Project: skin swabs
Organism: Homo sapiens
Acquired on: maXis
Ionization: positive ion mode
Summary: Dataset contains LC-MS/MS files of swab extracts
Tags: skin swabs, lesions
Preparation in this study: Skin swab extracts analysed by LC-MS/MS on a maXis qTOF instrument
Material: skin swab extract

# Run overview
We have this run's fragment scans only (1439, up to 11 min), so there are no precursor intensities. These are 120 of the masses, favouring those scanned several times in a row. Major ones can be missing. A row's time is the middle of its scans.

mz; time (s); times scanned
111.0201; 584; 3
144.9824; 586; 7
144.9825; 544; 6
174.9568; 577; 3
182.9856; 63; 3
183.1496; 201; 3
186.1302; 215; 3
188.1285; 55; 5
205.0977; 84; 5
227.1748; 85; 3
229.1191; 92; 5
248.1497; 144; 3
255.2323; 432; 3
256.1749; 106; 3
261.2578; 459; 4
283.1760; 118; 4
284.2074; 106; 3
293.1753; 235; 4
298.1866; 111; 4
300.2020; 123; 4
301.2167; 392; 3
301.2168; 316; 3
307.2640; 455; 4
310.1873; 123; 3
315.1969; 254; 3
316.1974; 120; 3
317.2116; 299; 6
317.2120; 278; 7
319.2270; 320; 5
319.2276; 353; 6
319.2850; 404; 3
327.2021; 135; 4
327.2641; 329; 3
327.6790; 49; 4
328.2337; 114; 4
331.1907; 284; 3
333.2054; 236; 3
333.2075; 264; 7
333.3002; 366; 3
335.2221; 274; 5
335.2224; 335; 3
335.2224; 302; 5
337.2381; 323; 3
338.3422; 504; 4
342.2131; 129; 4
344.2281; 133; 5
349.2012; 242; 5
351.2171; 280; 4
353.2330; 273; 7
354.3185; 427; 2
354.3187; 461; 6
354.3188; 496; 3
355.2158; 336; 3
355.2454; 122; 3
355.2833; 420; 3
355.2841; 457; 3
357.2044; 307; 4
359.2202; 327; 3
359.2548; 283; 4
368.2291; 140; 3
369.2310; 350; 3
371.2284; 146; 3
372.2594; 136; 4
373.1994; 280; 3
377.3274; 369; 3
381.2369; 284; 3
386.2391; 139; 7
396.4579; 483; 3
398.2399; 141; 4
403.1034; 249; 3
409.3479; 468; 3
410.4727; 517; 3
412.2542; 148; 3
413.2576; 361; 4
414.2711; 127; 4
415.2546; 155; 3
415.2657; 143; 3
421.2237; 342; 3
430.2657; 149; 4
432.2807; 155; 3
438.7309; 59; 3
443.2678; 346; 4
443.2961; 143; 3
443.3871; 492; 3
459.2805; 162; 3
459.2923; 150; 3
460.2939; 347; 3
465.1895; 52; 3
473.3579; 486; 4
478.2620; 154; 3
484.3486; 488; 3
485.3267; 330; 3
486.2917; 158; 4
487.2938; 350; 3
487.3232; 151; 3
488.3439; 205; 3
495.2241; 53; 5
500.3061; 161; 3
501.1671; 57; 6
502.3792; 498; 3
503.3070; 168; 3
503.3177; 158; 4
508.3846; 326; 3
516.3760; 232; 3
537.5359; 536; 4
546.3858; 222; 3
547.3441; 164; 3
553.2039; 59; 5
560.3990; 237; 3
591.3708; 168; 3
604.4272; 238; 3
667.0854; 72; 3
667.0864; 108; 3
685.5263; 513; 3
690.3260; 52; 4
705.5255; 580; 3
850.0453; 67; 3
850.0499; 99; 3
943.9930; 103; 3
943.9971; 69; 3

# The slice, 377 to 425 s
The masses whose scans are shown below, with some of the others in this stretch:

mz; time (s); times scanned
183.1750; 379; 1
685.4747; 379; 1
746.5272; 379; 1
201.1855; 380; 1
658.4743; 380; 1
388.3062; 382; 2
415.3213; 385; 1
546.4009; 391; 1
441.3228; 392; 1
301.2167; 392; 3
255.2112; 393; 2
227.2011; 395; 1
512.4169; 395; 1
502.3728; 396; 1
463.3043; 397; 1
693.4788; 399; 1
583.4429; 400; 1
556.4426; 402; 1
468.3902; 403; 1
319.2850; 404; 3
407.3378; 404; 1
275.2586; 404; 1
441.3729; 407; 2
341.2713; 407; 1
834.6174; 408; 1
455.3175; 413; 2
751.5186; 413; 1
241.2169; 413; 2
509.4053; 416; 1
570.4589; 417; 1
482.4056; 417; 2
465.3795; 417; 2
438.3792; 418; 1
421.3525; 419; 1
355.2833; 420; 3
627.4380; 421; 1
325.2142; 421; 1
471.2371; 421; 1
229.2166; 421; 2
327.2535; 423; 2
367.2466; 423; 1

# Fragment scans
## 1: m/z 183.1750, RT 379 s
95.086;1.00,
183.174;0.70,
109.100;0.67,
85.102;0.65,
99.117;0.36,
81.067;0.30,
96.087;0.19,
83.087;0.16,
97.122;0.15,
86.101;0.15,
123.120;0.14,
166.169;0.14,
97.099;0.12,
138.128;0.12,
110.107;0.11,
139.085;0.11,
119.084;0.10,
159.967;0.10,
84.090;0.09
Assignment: [M+H-H2O]+ of C12H24O2; a weak lead is Dodecanoic acid, CCCCCCCCCCCC(=O)O or something close to it.
Assigned peaks: 83.087 C6H11+; 85.102 C6H13+ loss of C6H10O; 95.086 C7H11+ loss of C5H12O; 99.117 C7H15+ loss of C5H8O; 109.100 C8H13+ loss of C4H10O; 183.174 C12H23O+ (precursor)

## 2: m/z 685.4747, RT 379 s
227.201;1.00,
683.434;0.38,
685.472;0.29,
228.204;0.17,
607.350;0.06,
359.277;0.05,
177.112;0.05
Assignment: [M+H]+ of C34H68O13; a weak lead is CCCCCCCCCCCC(=O)OCCOCCOCCOCCOCCOCCOCCOCCOCCOCCOCCO or something close to it. Likely class: Fatty Acyls.
Assigned peaks: 177.112 C8H17O4+; 227.201 C14H27O2+; 359.277 C20H39O5+; 685.472 C34H69O13+ (precursor)

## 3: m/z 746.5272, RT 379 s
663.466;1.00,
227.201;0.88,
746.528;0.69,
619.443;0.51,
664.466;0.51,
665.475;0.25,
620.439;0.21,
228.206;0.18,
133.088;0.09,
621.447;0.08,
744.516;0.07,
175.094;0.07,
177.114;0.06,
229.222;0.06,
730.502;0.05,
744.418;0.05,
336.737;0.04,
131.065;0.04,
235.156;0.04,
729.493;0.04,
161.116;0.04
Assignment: The ion is C36H76NO14+. Likely class: Fatty Acyls. A better scan would help confirm this.
Assigned peaks: 161.116 C8H17O3+; 175.094 C8H15O4+; 227.201 C14H27O2+; 619.443 C33H63O10+; 663.466 C35H67O11+; 664.466 C34H66NO11+; 665.475 C35H69O11+; 729.493 C36H73O14+ loss of NH3; 746.528 C36H76NO14+ (precursor)

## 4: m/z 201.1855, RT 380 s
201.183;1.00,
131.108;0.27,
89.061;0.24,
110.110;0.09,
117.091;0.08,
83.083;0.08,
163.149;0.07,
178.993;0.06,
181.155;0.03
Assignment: The ion is C12H25O2+. Likely class: Fatty Acyls.
Assigned peaks: 117.091 C6H13O2+ loss of C6H12; 131.108 C7H15O2+ loss of C5H10; 201.183 C12H25O2+ (precursor)

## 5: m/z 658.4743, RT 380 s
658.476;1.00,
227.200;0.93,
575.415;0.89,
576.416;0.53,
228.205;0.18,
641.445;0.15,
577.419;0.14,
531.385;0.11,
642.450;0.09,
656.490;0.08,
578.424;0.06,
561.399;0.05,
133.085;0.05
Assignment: Best ion formula, uncertain: C32H68NO12+. A better scan would help confirm this.
Assigned peaks: 133.085 C6H13O3+; 227.200 C14H27O2+; 531.385 C29H55O8+; 561.399 C30H57O9+; 575.415 C31H59O9+; 576.416 C30H58NO9+; 641.445 C32H65O12+ loss of NH3; 658.476 C32H68NO12+ (precursor)

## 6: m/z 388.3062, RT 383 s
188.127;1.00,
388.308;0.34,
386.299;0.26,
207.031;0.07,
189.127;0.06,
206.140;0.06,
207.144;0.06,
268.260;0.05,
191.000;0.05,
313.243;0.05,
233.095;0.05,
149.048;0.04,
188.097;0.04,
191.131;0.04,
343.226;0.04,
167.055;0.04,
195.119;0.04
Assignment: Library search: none. Candidate ion formulas, none certain: C21H42NO5+ 0.36.

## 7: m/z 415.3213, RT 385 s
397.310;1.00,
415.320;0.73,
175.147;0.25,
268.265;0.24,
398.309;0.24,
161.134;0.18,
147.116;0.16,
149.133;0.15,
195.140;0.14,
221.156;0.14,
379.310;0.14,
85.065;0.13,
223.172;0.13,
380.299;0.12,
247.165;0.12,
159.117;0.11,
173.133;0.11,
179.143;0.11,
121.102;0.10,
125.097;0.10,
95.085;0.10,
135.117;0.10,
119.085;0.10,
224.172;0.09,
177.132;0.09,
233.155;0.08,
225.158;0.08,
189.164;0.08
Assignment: The ion is C27H43O3+.
Assigned peaks: 85.065 C5H9O+; 95.085 C7H11+; 119.085 C9H11+; 121.102 C9H13+; 125.097 C8H13O+; 135.117 C10H15+; 147.116 C11H15+; 149.133 C11H17+; 159.117 C12H15+; 161.134 C12H17+; 173.133 C13H17+; 175.147 C13H19+; 179.143 C12H19O+; 189.164 C14H21+; 195.140 C12H19O2+; 221.156 C14H21O2+; 233.155 C15H21O2+; 397.310 C27H41O2+ loss of H2O; 415.320 C27H43O3+ (precursor)

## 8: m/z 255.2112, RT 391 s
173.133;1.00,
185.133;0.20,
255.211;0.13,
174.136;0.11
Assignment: The ion is C19H27+. May be an in-source fragment.
Assigned peaks: 173.133 C13H17+ loss of C6H10; 185.133 C14H17+ loss of C5H10; 255.211 C19H27+ (precursor)

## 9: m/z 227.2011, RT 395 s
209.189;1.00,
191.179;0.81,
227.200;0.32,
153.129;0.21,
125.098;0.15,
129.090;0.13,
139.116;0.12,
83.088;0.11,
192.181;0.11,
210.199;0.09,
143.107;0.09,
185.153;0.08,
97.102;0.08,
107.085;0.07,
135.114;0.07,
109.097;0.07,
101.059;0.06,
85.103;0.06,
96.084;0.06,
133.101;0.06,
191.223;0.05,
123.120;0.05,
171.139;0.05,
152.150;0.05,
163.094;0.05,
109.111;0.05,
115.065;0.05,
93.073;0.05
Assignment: C14H27O2+; most likely C14H26O2 as [M+H]+. No structure assigned.
Assigned peaks: 85.103 C6H13+; 97.102 C7H13+; 101.059 C5H9O2+; 107.085 C8H11+; 125.098 C8H13O+; 129.090 C7H13O2+ loss of C7H14; 143.107 C8H15O2+ loss of C6H12; 153.129 C10H17O+ loss of C4H10O; 171.139 C10H19O2+ loss of C4H8; 185.153 C11H21O2+ loss of C3H6; 191.179 C14H23+ loss of 2 H2O; 209.189 C14H25O+ loss of H2O; 227.200 C14H27O2+ (precursor)

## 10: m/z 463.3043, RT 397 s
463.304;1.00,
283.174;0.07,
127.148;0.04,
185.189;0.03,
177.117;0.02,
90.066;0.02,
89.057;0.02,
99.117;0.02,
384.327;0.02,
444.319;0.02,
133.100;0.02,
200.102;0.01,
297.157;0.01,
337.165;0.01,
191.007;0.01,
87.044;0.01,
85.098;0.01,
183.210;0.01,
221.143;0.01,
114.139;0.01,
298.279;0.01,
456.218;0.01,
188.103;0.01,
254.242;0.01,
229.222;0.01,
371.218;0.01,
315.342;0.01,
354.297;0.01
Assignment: Best ion formula, uncertain: C25H44NaO6+. This ion alone may not settle the call.

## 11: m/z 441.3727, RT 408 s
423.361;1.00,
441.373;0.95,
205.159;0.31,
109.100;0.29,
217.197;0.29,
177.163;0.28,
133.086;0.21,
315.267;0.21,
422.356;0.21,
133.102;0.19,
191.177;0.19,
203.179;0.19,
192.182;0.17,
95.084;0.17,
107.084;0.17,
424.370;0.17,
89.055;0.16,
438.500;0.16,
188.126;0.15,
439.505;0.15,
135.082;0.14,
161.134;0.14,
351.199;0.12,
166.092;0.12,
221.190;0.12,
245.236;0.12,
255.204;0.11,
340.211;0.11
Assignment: The ion is C30H49O2+. Likely class: Prenol lipids.
Assigned peaks: 95.084 C7H11+; 107.084 C8H11+; 109.100 C8H13+; 133.102 C10H13+; 135.082 C9H11O+; 177.163 C13H21+; 191.177 C14H23+; 203.179 C15H23+; 205.159 C14H21O+; 217.197 C16H25+; 221.190 C15H25O+; 315.267 C22H35O+; 423.361 C30H47O+ loss of H2O; 441.373 C30H49O2+ (precursor)

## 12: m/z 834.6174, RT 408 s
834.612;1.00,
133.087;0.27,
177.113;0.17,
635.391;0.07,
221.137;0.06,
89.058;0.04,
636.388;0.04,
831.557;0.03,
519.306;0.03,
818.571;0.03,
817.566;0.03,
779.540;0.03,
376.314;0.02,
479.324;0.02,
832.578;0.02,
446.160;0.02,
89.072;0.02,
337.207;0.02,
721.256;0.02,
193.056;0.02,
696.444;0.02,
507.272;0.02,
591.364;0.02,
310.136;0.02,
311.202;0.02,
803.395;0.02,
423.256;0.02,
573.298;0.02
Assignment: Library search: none. No formula scored well. By mass alone: 89.072 C3H9N2O+, 89.058 C4H9O2+.

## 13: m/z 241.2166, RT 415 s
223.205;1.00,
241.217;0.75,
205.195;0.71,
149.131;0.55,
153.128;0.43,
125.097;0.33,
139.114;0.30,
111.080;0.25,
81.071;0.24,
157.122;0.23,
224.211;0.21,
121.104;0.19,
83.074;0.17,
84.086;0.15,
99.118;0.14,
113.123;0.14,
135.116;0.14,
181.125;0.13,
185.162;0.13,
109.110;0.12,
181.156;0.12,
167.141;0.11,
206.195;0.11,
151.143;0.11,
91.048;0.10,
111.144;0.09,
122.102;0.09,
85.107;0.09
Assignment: The ion is C15H29O2+.
Structure candidates for C15H28O2 [M+H]+, most likely first: 7% Cyclopentadecanolide, O=C1CCCCCCCCCCCCCCO1; 93% not listed
Assigned peaks: 81.071 C6H9+; 99.118 C7H15+; 111.080 C7H11O+; 125.097 C8H13O+; 153.128 C10H17O+ loss of C5H12O; 157.122 C9H17O2+ loss of C6H12; 167.141 C11H19O+ loss of C4H10O; 205.195 C15H25+ loss of 2 H2O; 223.205 C15H27O+ loss of H2O; 241.217 C15H29O2+ (precursor)

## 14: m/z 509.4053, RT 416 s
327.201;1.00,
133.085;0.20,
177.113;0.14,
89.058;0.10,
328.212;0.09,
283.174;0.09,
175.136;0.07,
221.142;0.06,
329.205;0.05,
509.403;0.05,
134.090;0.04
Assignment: The ion is C27H57O8+. This ion alone may not settle the call.
Assigned peaks: 283.174 C12H27O7+; 327.201 C14H31O8+; 509.403 C27H57O8+ (precursor)

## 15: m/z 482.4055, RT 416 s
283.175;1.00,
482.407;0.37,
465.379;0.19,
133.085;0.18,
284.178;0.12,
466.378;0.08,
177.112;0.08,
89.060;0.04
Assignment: C25H56NO7+; most likely C25H52O7 as [M+NH4]+. No structure assigned.
Assigned peaks: 283.175 C12H27O7+; 465.379 C25H53O7+ loss of NH3; 466.378 C24H52NO7+ loss of CH4; 482.407 C25H56NO7+ (precursor)

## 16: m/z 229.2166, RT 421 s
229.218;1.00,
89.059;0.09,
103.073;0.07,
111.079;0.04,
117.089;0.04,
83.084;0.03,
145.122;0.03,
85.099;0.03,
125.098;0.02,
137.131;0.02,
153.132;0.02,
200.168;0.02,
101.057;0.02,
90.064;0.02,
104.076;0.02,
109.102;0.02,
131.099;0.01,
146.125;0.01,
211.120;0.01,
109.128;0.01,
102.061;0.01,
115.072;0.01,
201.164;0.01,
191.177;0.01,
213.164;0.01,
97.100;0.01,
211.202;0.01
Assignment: C14H29O2+; most likely C14H28O2 as [M+H]+. No structure assigned.
Structure candidates for C14H28O2 [M+H]+, most likely first: 24% Ethyl dodecanoate, CCCCCCCCCCCC(=O)OCC; 22% Myristic acid, CCCCCCCCCCCCCC(=O)O; 9% 7,11-dimethyldodecanoic acid, CC(C)CCCC(C)CCCCCC(=O)O; 45% not listed
Assigned peaks: 83.084 C6H11+; 85.099 C6H13+; 97.100 C7H13+; 103.073 C5H11O2+; 109.102 C8H13+; 111.079 C7H11O+; 117.089 C6H13O2+; 125.098 C8H13O+; 145.122 C8H17O2+ loss of C6H12; 229.218 C14H29O2+ (precursor)

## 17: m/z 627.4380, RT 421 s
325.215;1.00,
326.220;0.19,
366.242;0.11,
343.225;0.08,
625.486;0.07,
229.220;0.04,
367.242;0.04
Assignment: The ion is C40H60NaO4+.

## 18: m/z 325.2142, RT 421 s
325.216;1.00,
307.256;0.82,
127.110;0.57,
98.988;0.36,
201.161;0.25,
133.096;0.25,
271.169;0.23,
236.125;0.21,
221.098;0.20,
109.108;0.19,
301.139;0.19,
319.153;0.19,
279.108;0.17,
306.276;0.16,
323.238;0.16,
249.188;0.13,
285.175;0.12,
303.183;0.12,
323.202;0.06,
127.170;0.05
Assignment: Best ion formula, uncertain: C20H30NaO2+. This ion alone may not settle the call. Some main peaks are unassigned, so the spectrum may be mixed.

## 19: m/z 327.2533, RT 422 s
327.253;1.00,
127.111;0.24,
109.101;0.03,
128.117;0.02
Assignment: The ion is C19H35O4+.
Assigned peaks: 109.101 C8H13+; 127.111 C8H15O+; 327.253 C19H35O4+ (precursor)

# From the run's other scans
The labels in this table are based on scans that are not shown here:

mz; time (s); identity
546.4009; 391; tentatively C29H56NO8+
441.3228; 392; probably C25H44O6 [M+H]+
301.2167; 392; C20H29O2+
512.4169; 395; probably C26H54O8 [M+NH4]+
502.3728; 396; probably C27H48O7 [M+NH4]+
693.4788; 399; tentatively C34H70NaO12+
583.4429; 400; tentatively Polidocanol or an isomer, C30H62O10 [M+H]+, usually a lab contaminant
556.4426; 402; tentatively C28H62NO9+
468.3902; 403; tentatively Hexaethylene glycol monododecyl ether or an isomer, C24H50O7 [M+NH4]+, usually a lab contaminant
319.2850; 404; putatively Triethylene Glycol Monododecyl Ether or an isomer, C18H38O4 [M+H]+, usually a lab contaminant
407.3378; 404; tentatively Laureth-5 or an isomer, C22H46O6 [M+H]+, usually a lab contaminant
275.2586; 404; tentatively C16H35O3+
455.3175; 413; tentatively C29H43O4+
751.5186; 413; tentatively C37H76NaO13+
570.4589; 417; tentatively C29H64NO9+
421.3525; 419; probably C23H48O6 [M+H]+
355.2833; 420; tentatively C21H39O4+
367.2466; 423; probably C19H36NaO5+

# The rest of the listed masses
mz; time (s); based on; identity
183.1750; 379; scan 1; tentatively Dodecanoic acid or an isomer, C12H24O2 [M+H-H2O]+
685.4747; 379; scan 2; tentatively CCCCCCCCCCCC(=O)OCCOCCOCCOCCOCCOCCOCCOCCOCCOCCOCCO or an isomer, C34H68O13 [M+H]+, usually a lab contaminant
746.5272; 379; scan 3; probably C36H76NO14+
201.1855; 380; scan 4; C12H25O2+
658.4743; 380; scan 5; tentatively C32H68NO12+
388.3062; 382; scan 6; unassigned
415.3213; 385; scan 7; C27H43O3+
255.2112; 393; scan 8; C19H27+
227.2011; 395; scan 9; probably C14H26O2 [M+H]+
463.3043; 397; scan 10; tentatively C25H44NaO6+
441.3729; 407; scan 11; C30H49O2+
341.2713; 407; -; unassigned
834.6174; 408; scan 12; unassigned
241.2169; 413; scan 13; C15H29O2+
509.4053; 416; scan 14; probably C27H57O8+
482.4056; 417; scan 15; probably C25H52O7 [M+NH4]+
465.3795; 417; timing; probably [M+H]+ of the molecule that gives 482.4056 (C25H52O7)
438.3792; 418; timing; probably [M+NH4]+ of the molecule that gives 421.3525 (C23H48O6)
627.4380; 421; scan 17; C40H60NaO4+
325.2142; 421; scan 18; tentatively C20H30NaO2+ (the spectrum may be mixed)
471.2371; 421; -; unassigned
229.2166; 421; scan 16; probably C14H28O2 [M+H]+
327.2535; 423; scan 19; C19H35O4+

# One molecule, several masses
- At 417 s, 2 masses probably come from one molecule, C25H52O7: 482.4056 [M+NH4]+ and 465.3795 [M+H]+.
- At 419 s, 2 masses probably come from one molecule, C23H48O6: 421.3525 [M+H]+ and 438.3792 [M+NH4]+.